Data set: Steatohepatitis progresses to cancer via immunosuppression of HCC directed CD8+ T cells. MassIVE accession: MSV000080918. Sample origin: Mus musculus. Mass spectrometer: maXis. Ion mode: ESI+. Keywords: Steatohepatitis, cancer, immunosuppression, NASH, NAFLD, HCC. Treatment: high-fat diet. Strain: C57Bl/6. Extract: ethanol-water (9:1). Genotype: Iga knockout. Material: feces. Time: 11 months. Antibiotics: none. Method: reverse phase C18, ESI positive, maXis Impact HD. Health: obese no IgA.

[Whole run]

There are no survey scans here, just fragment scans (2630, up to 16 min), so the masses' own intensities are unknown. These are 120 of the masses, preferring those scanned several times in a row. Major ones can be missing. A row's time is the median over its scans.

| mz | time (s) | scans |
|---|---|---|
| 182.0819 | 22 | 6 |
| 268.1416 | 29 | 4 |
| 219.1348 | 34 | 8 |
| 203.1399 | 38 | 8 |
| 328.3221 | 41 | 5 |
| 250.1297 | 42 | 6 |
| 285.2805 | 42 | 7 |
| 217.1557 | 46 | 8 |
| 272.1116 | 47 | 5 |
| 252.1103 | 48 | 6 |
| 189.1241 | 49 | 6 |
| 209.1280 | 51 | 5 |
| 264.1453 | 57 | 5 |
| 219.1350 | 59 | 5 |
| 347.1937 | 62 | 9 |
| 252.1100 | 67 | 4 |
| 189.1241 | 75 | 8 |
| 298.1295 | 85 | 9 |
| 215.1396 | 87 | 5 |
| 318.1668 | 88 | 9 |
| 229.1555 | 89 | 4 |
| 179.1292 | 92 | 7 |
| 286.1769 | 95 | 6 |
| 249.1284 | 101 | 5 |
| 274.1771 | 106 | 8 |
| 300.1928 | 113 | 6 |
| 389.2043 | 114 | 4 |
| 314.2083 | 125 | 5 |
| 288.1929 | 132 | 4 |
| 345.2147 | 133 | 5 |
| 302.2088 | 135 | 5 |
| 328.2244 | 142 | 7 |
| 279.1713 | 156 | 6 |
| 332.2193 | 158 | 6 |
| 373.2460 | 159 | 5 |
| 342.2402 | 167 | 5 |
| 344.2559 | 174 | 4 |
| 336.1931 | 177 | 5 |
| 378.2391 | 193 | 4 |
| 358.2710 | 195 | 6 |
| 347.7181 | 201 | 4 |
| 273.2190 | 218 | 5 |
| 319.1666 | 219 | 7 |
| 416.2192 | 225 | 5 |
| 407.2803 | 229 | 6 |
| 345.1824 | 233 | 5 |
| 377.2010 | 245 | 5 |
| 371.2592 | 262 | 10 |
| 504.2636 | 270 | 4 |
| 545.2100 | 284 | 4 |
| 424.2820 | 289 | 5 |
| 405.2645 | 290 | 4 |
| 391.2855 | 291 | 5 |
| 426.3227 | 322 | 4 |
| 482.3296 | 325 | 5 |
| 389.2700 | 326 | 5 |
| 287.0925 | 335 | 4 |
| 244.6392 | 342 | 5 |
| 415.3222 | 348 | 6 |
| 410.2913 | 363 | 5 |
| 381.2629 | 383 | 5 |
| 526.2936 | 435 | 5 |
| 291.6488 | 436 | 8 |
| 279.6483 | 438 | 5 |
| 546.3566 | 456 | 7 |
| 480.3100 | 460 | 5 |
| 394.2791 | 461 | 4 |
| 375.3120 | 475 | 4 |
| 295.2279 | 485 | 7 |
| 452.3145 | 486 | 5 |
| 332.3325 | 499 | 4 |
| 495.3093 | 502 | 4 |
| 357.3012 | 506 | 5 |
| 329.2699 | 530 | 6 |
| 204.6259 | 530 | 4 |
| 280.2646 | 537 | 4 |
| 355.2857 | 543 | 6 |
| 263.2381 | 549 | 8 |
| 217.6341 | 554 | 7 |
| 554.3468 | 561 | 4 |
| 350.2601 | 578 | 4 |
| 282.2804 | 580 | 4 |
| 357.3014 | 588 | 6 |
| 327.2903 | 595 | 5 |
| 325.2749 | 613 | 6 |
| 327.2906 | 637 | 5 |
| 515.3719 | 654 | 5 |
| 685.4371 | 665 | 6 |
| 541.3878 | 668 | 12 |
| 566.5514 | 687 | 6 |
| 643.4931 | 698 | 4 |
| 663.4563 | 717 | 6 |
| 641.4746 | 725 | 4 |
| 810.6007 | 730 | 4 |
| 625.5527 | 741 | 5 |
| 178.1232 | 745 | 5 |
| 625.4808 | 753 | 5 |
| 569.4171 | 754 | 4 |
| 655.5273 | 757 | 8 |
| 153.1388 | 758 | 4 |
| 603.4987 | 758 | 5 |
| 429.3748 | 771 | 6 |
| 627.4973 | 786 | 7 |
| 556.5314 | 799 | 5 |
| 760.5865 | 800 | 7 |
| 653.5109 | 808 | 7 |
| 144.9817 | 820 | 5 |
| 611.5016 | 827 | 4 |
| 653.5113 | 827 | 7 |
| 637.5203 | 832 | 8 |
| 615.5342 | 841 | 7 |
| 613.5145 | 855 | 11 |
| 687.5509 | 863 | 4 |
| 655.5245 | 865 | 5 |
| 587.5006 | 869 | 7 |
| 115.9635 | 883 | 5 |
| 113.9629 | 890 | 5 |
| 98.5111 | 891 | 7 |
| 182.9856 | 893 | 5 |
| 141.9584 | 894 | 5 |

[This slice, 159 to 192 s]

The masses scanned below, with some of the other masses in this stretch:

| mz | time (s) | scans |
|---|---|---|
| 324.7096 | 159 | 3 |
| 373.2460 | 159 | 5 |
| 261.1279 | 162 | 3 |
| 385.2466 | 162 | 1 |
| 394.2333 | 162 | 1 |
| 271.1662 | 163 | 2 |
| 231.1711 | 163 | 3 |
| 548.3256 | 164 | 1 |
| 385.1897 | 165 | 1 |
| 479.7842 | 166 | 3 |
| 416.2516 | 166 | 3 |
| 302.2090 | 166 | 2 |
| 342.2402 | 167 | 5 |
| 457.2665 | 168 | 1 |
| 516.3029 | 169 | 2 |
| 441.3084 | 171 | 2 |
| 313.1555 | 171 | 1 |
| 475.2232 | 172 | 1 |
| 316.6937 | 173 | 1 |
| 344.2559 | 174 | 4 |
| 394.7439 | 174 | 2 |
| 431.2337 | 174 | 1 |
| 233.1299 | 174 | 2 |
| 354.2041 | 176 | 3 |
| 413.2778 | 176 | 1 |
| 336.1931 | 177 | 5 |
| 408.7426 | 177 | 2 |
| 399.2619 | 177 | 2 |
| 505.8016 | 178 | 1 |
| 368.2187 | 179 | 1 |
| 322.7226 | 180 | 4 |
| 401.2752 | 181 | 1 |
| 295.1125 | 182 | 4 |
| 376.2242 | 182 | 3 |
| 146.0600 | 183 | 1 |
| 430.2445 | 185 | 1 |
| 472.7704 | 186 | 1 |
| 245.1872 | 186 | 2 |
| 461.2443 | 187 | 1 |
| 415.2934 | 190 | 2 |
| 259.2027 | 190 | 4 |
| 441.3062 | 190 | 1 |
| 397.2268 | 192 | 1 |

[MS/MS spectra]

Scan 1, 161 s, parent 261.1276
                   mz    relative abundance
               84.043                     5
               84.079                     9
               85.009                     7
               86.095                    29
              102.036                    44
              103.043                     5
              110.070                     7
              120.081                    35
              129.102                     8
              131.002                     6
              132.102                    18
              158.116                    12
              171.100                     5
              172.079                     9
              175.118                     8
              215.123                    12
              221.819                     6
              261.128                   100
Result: Best ion formula, uncertain: C11H21N2O3S+.

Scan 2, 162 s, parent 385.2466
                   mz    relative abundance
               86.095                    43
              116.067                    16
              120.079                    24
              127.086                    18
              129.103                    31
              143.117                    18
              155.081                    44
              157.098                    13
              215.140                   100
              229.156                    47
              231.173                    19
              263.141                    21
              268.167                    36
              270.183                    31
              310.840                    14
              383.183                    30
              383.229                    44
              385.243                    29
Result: Best ion formula, uncertain: C18H33N4O5+. A better scan would help confirm this.

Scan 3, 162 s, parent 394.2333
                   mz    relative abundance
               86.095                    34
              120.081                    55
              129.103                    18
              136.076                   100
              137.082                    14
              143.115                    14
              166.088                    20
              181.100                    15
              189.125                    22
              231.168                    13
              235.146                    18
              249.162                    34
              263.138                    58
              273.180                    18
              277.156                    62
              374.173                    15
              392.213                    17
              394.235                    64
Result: C20H32N3O5+; most likely C20H31N3O5 as [M+H]+. No structure assigned. Confidence 0.90.
Annotated peaks:
  120.081 C8H10N+
  129.103 C6H13N2O+
  136.076 C8H10NO+
  181.100 C14H13+
  189.125 C11H15N3+•
  263.138 C14H19N2O3+
  273.180 C13H25N2O4+
  277.156 C15H21N2O3+
  394.235 C20H32N3O5+ (precursor)

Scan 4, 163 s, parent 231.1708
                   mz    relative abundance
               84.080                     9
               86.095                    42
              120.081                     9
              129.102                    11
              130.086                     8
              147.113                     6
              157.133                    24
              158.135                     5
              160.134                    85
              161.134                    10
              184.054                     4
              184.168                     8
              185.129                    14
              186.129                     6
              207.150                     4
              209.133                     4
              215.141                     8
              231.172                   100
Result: Precursor loses C2H6O to 185.129. Low-mass fragments fit 160.134 C8H18NO2+.

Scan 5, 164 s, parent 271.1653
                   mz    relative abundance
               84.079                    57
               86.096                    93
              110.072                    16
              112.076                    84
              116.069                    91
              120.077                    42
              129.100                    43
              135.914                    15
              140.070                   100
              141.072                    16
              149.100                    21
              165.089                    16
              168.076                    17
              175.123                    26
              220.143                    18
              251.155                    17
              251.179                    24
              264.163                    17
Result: C13H23N2O4+; most likely C13H22N2O4 as [M+H]+. No structure assigned.

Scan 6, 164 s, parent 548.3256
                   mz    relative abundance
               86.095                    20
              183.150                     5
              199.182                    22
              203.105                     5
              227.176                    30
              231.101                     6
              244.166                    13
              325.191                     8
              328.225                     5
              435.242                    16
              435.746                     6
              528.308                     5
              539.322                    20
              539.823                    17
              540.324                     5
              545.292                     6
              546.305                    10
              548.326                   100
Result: Best ion formula, uncertain: C27H50NO8S+. This spectrum alone may not be enough to confirm it.

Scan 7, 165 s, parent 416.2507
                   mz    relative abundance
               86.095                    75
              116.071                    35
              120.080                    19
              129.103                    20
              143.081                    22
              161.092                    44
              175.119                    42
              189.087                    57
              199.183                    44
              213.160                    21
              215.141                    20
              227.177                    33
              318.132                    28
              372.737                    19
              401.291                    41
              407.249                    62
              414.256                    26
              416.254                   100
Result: Low-mass fragments fit 161.092 C6H13N2O3+, 143.081 C6H11N2O2+, 129.103 C6H13N2O+, 120.080 C8H10N+, 116.071 C5H10NO2+. Often a marker: 120.080 (phenylalanine immonium); isomers are possible.

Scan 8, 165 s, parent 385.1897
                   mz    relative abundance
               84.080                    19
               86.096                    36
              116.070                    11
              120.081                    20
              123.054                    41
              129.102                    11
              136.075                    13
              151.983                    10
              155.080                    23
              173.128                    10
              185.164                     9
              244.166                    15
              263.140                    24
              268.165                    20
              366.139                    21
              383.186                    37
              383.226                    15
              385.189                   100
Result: Low-mass fragments fit 120.081 C8H10N+, 116.070 C5H10NO2+, 86.096 C5H12N+, 84.080 C5H10N+. Often a marker: 120.081 (phenylalanine immonium), 86.096 (leucine or isoleucine immonium), 84.080 (lysine or pipecolate immonium); isomers are possible.

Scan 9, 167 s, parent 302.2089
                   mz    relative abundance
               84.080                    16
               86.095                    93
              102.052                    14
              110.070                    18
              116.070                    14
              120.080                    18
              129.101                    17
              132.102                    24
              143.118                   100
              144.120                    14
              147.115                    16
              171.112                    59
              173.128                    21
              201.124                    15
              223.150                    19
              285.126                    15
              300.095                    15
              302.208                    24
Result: C14H28N3O4+; most likely C14H27N3O4 as [M+H]+. No structure assigned. A better scan would help confirm this. Confidence 0.92.
Annotated peaks:
  84.080 C5H10N+
  110.070 C5H8N3+
  116.070 C5H10NO2+
  120.080 C8H10N+
  132.102 C6H14NO2+
  143.118 C7H15N2O+
  171.112 C8H15N2O2+
  173.128 C8H17N2O2+
  302.208 C14H28N3O4+ (precursor)
Structure candidates for C14H27N3O4 [M+H]+, most likely first:
  Gly-Leu-Ile, CCC(C)C(NC(=O)C(CC(C)C)NC(=O)CN)C(=O)O, p=6%
  Gly-Leu-Leu, CC(C)CC(NC(=O)C(CC(C)C)NC(=O)CN)C(=O)O, p=5%
  CC(C)CC(N)C(=O)NCC(=O)NC(CC(C)C)C(=O)O, p=4%
  Gly-Ile-Leu, CCC(C)C(NC(=O)CN)C(=O)NC(CC(C)C)C(=O)O, p=4%
  Gly-Ile-Ile, CCC(C)C(NC(=O)C(NC(=O)CN)C(C)CC)C(=O)O, p=4%
  none of these, p=77%

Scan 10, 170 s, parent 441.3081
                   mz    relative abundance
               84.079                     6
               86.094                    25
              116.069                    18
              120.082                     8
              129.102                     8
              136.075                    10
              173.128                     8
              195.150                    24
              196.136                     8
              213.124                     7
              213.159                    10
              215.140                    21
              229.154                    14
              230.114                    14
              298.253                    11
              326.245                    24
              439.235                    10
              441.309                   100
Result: C22H41N4O5+; most likely C22H40N4O5 as [M+H]+. No structure assigned. Confidence 0.89.
Annotated peaks:
  120.082 C8H10N+
  129.102 C6H13N2O+
  136.075 C8H10NO+
  173.128 C8H17N2O2+
  195.150 C11H19N2O+
  213.124 C10H17N2O3+
  213.159 C11H21N2O2+
  215.140 C10H19N2O3+
  229.154 C11H21N2O3+
  230.114 C9H16N3O4+
  298.253 C21H32N+
  441.309 C22H41N4O5+ (precursor)

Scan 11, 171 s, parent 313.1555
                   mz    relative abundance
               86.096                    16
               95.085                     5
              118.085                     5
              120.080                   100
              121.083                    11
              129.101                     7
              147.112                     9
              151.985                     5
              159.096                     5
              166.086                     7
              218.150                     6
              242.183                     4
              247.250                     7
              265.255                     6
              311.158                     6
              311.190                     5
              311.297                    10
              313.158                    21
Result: Tentatively Phe-Phe, NC(Cc1ccccc1)C(=O)NC(Cc1ccccc1)C(=O)O or a related isomer (C18H20N2O3, [M+H]+). Confidence 0.56. Likely class: Carboxylic acids and derivatives.
Annotated peaks:
  86.096 C5H12N+
  95.085 C7H11+
  118.085 C5H12NO2+
  120.080 C8H10N+
  147.112 C6H15N2O2+
  166.086 C9H12NO2+
  313.158 C18H21N2O3+ (precursor)

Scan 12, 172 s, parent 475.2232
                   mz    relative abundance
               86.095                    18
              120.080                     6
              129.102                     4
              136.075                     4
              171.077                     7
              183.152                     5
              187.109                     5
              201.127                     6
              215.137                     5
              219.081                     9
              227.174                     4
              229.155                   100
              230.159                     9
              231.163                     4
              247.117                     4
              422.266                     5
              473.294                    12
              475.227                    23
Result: C20H35N4O7S+; most likely C20H34N4O7S as [M+H]+. No structure assigned. Confidence 0.77.
Annotated peaks:
  120.080 C8H10N+
  129.102 C6H13N2O+
  136.075 C8H10NO+
  171.077 C7H11N2O3+
  201.127 C14H17O+
  219.081 C16H11O+
  227.174 C12H23N2O2+
  229.155 C11H21N2O3+
  475.227 C20H35N4O7S+ (precursor)
Structure candidates for C20H34N4O7S [M+H]+, most likely first:
  CCC(C)C(NC(=O)C1CCCN1C(=O)C(CCSC)NC(=O)C(N)CC(=O)O)C(=O)O (in silico), p=9%
  CSCCC(NC(=O)C(N)CC(=O)O)C(=O)N1CCCC1C(=O)NC(CC(C)C)C(=O)O (in silico), p=4%
  none of these, p=87%

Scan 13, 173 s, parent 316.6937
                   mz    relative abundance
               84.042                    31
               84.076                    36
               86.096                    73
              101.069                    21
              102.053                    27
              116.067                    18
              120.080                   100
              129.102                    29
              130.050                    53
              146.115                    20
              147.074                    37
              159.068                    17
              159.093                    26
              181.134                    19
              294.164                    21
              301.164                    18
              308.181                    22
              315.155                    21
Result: Low-mass fragments fit 86.096 C5H12N+. Often a marker: 86.096 (leucine or isoleucine immonium); isomers are possible.

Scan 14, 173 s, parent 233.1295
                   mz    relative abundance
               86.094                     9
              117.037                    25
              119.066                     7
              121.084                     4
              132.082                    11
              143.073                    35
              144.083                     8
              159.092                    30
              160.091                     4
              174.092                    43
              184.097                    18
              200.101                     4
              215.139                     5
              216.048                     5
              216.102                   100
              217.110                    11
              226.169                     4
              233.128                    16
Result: [M+H]+ of C13H16N2O2; best candidate, uncertain: Tryptophan ethyl ester, CCOC(=O)C(N)Cc1c[nH]c2ccccc12. Confidence 0.61. Likely class: Carboxylic acids and derivatives. A better scan would help confirm this.
Annotated peaks:
  143.073 C10H9N+•
  159.092 C10H11N2+ (C3H6O2 lost)
  174.092 C11H12NO+ (C2H5NO lost)
  216.102 C13H14NO2+ (NH3 lost)
  217.110 C13H15NO2+•
  233.128 C13H17N2O2+ (precursor)
Structure candidates for C13H16N2O2 [M+H]+, most likely first:
  Tryptophan ethyl ester, CCOC(=O)C(N)Cc1c[nH]c2ccccc12, p=61%
  none of these, p=39%

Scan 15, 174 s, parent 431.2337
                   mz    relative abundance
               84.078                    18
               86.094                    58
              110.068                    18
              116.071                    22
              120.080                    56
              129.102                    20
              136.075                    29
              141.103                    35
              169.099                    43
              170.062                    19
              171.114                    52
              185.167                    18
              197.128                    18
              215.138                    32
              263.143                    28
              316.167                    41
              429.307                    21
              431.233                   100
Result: Low-mass fragments fit 141.103 C7H13N2O+, 116.071 C5H10NO2+.

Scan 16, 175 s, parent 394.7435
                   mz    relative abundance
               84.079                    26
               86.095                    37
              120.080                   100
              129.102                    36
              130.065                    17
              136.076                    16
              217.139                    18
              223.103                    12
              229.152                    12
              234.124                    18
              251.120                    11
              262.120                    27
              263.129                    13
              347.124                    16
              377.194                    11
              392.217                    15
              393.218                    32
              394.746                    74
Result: Low-mass fragments fit 136.076 C8H10NO+, 130.065 C9H8N+, 120.080 C8H10N+. Often a marker: 136.076 (tyrosine immonium), 130.065 (indole methylene), 120.080 (phenylalanine immonium); isomers are possible.

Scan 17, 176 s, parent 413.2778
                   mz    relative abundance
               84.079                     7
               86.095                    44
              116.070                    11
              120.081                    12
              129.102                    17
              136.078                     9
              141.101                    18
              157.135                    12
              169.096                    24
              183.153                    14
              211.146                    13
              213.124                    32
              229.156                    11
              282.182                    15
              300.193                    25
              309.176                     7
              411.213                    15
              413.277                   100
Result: Best ion formula, uncertain: C20H37N4O5+. Confidence 0.80.
Annotated peaks:
  116.070 C5H10NO2+
  120.081 C8H10N+
  129.102 C6H13N2O+
  169.096 C8H13N2O2+
  213.124 C10H17N2O3+
  282.182 C14H24N3O3+
  413.277 C20H37N4O5+ (precursor)
Structure candidates for C20H36N4O5 [M+H]+, most likely first:
  CC(C)CC(N)C(=O)N1CCCC1C(=O)NC(C)C(=O)NC(CC(C)C)C(=O)O, p=8%
  CCC(C)C(N)C(=O)N1CCCC1C(=O)NC(C)C(=O)NC(C(=O)O)C(C)CC (in silico), p=4%
  CCC(C)C(NC(=O)C(C)NC(=O)C1CCCN1C(=O)C(N)CC(C)C)C(=O)O (in silico), p=3%
  none of these, p=85%

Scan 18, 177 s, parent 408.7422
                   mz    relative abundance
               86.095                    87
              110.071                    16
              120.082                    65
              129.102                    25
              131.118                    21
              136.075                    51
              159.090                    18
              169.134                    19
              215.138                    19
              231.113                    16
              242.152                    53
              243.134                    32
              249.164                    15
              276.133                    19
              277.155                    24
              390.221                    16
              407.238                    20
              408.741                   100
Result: Low-mass fragments fit 129.102 C6H13N2O+, 120.082 C8H10N+, 110.071 C5H8N3+. Often a marker: 120.082 (phenylalanine immonium), 110.071 (histidine immonium); isomers are possible.

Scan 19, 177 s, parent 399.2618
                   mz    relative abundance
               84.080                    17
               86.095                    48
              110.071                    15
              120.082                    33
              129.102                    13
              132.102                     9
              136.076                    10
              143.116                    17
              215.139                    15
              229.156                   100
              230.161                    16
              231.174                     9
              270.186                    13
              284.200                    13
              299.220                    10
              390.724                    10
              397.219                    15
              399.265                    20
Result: C19H35N4O5+; most likely C19H34N4O5 as [M+H]+. No structure assigned.

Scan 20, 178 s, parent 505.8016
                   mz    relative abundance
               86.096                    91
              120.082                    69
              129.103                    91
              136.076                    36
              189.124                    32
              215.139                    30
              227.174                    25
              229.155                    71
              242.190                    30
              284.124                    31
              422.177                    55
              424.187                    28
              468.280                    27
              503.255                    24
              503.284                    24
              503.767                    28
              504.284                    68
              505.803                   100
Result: Low-mass fragments fit 136.076 C8H10NO+, 129.103 C6H13N2O+, 120.082 C8H10N+, 86.096 C5H12N+. Often a marker: 136.076 (tyrosine immonium), 120.082 (phenylalanine immonium), 86.096 (leucine or isoleucine immonium); isomers are possible.

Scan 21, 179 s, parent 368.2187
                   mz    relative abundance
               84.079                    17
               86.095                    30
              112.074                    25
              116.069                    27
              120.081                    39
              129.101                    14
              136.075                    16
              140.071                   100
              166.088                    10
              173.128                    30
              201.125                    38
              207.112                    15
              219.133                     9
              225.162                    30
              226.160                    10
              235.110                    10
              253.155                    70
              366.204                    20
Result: C18H30N3O5+; most likely C18H29N3O5 as [M+H]+. No structure assigned. Confidence 0.96. Likely class: Polypeptides.
Annotated peaks:
  86.095 C5H12N+
  116.069 C5H10NO2+
  120.081 C8H10N+
  136.075 C8H10NO+
  140.071 C7H10NO2+
  173.128 C8H17N2O2+
  201.125 C12H15N3+•
  207.112 C11H15N2O2+
  219.133 C9H19N2O4+
  253.155 C13H21N2O3+
Structure candidates for C18H29N3O5 [M+H]+, most likely first:
  CCC(C)C(NC(=O)C1CCCN1C(C)=O)C(=O)N1CCCC1C(=O)O (in silico), p=9%
  CC(=O)N1CCCC1C(=O)NC(CC(C)C)C(=O)N1CCCC1C(=O)O (in silico), p=8%
  none of these, p=83%

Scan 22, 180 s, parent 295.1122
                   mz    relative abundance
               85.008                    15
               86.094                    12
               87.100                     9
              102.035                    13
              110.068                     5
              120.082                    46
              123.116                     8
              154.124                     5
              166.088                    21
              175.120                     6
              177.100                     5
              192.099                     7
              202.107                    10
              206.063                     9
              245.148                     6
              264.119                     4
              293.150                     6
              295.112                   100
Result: Best ion formula, uncertain: C14H19N2O3S+. A better scan would help confirm this.

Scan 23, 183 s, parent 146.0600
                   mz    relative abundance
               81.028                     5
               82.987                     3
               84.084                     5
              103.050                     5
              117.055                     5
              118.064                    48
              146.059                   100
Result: The ion is C9H8NO+. Confidence 0.96.
Annotated peaks:
  118.064 C8H8N+ (CO lost)
  146.059 C9H8NO+ (precursor)

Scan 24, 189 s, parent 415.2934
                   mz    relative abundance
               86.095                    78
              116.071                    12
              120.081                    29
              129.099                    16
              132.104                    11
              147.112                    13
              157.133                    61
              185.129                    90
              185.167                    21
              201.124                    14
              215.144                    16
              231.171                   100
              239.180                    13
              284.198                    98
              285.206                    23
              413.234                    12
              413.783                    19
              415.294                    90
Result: C20H39N4O5+; most likely C20H38N4O5 as [M+H]+. No structure assigned. Confidence 0.96.
Annotated peaks:
  116.071 C5H10NO2+
  120.081 C8H10N+
  147.112 C6H15N2O2+
  157.133 C8H17N2O+
  185.129 C9H17N2O2+
  201.124 C9H17N2O3+
  215.144 C15H19O+
  231.171 C11H23N2O3+
  239.180 C18H23+
  415.294 C20H39N4O5+ (precursor)

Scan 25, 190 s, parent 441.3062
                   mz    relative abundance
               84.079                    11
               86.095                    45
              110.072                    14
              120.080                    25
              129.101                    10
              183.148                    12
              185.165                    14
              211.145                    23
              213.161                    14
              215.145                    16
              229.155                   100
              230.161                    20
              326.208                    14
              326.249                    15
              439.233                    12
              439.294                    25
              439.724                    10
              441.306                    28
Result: C22H41N4O5+; most likely C22H40N4O5 as [M+H]+. No structure assigned. Confidence 0.96.
Annotated peaks:
  110.072 C5H8N3+
  120.080 C8H10N+
  183.148 C10H19N2O+
  185.165 C10H21N2O+
  211.145 C11H19N2O2+
  213.161 C11H21N2O2+
  229.155 C11H21N2O3+
  326.208 C16H28N3O4+
  441.306 C22H41N4O5+ (precursor)

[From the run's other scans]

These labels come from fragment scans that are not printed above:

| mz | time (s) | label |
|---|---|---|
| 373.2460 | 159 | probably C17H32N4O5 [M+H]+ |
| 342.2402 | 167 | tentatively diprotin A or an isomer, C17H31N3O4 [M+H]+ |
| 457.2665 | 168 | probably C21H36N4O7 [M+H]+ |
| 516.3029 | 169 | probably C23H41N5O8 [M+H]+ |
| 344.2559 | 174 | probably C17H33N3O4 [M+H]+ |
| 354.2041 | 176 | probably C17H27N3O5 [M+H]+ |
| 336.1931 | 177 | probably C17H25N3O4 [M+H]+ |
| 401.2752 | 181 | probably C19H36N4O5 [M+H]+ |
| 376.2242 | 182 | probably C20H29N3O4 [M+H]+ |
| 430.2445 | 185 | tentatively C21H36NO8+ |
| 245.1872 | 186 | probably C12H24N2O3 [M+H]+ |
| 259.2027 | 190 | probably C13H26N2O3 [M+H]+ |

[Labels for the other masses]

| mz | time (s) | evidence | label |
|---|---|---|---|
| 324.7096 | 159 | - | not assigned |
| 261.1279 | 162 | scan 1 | tentatively C11H21N2O3S+ |
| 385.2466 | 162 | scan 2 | tentatively C18H33N4O5+ |
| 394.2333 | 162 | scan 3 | probably C20H31N3O5 [M+H]+ |
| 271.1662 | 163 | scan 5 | probably C13H22N2O4 [M+H]+ |
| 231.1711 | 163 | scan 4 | not assigned |
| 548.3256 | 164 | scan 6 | tentatively C27H50NO8S+ |
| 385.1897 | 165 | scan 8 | not assigned |
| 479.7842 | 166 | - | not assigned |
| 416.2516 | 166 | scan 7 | not assigned |
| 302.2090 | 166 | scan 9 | probably C14H27N3O4 [M+H]+ |
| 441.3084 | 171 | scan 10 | probably C22H40N4O5 [M+H]+ |
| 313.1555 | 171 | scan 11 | tentatively Phe-Phe or an isomer, C18H20N2O3 [M+H]+ |
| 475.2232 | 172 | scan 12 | probably C20H34N4O7S [M+H]+ |
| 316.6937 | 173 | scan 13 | not assigned |
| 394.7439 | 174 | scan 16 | not assigned |
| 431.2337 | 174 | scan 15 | not assigned |
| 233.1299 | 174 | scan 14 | tentatively Tryptophan ethyl ester, C13H16N2O2 [M+H]+ |
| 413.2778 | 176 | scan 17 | tentatively C20H37N4O5+ |
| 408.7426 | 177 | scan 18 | not assigned |
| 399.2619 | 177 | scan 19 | probably C19H34N4O5 [M+H]+ |
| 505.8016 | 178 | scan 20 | not assigned |
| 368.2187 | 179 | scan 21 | probably C18H29N3O5 [M+H]+ |
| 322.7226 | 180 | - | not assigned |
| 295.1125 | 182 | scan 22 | tentatively C14H19N2O3S+ |
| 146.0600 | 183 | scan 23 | C9H8NO+ |
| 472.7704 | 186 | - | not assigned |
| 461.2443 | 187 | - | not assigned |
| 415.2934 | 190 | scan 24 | probably C20H38N4O5 [M+H]+ |
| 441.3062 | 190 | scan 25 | probably C22H40N4O5 [M+H]+ |
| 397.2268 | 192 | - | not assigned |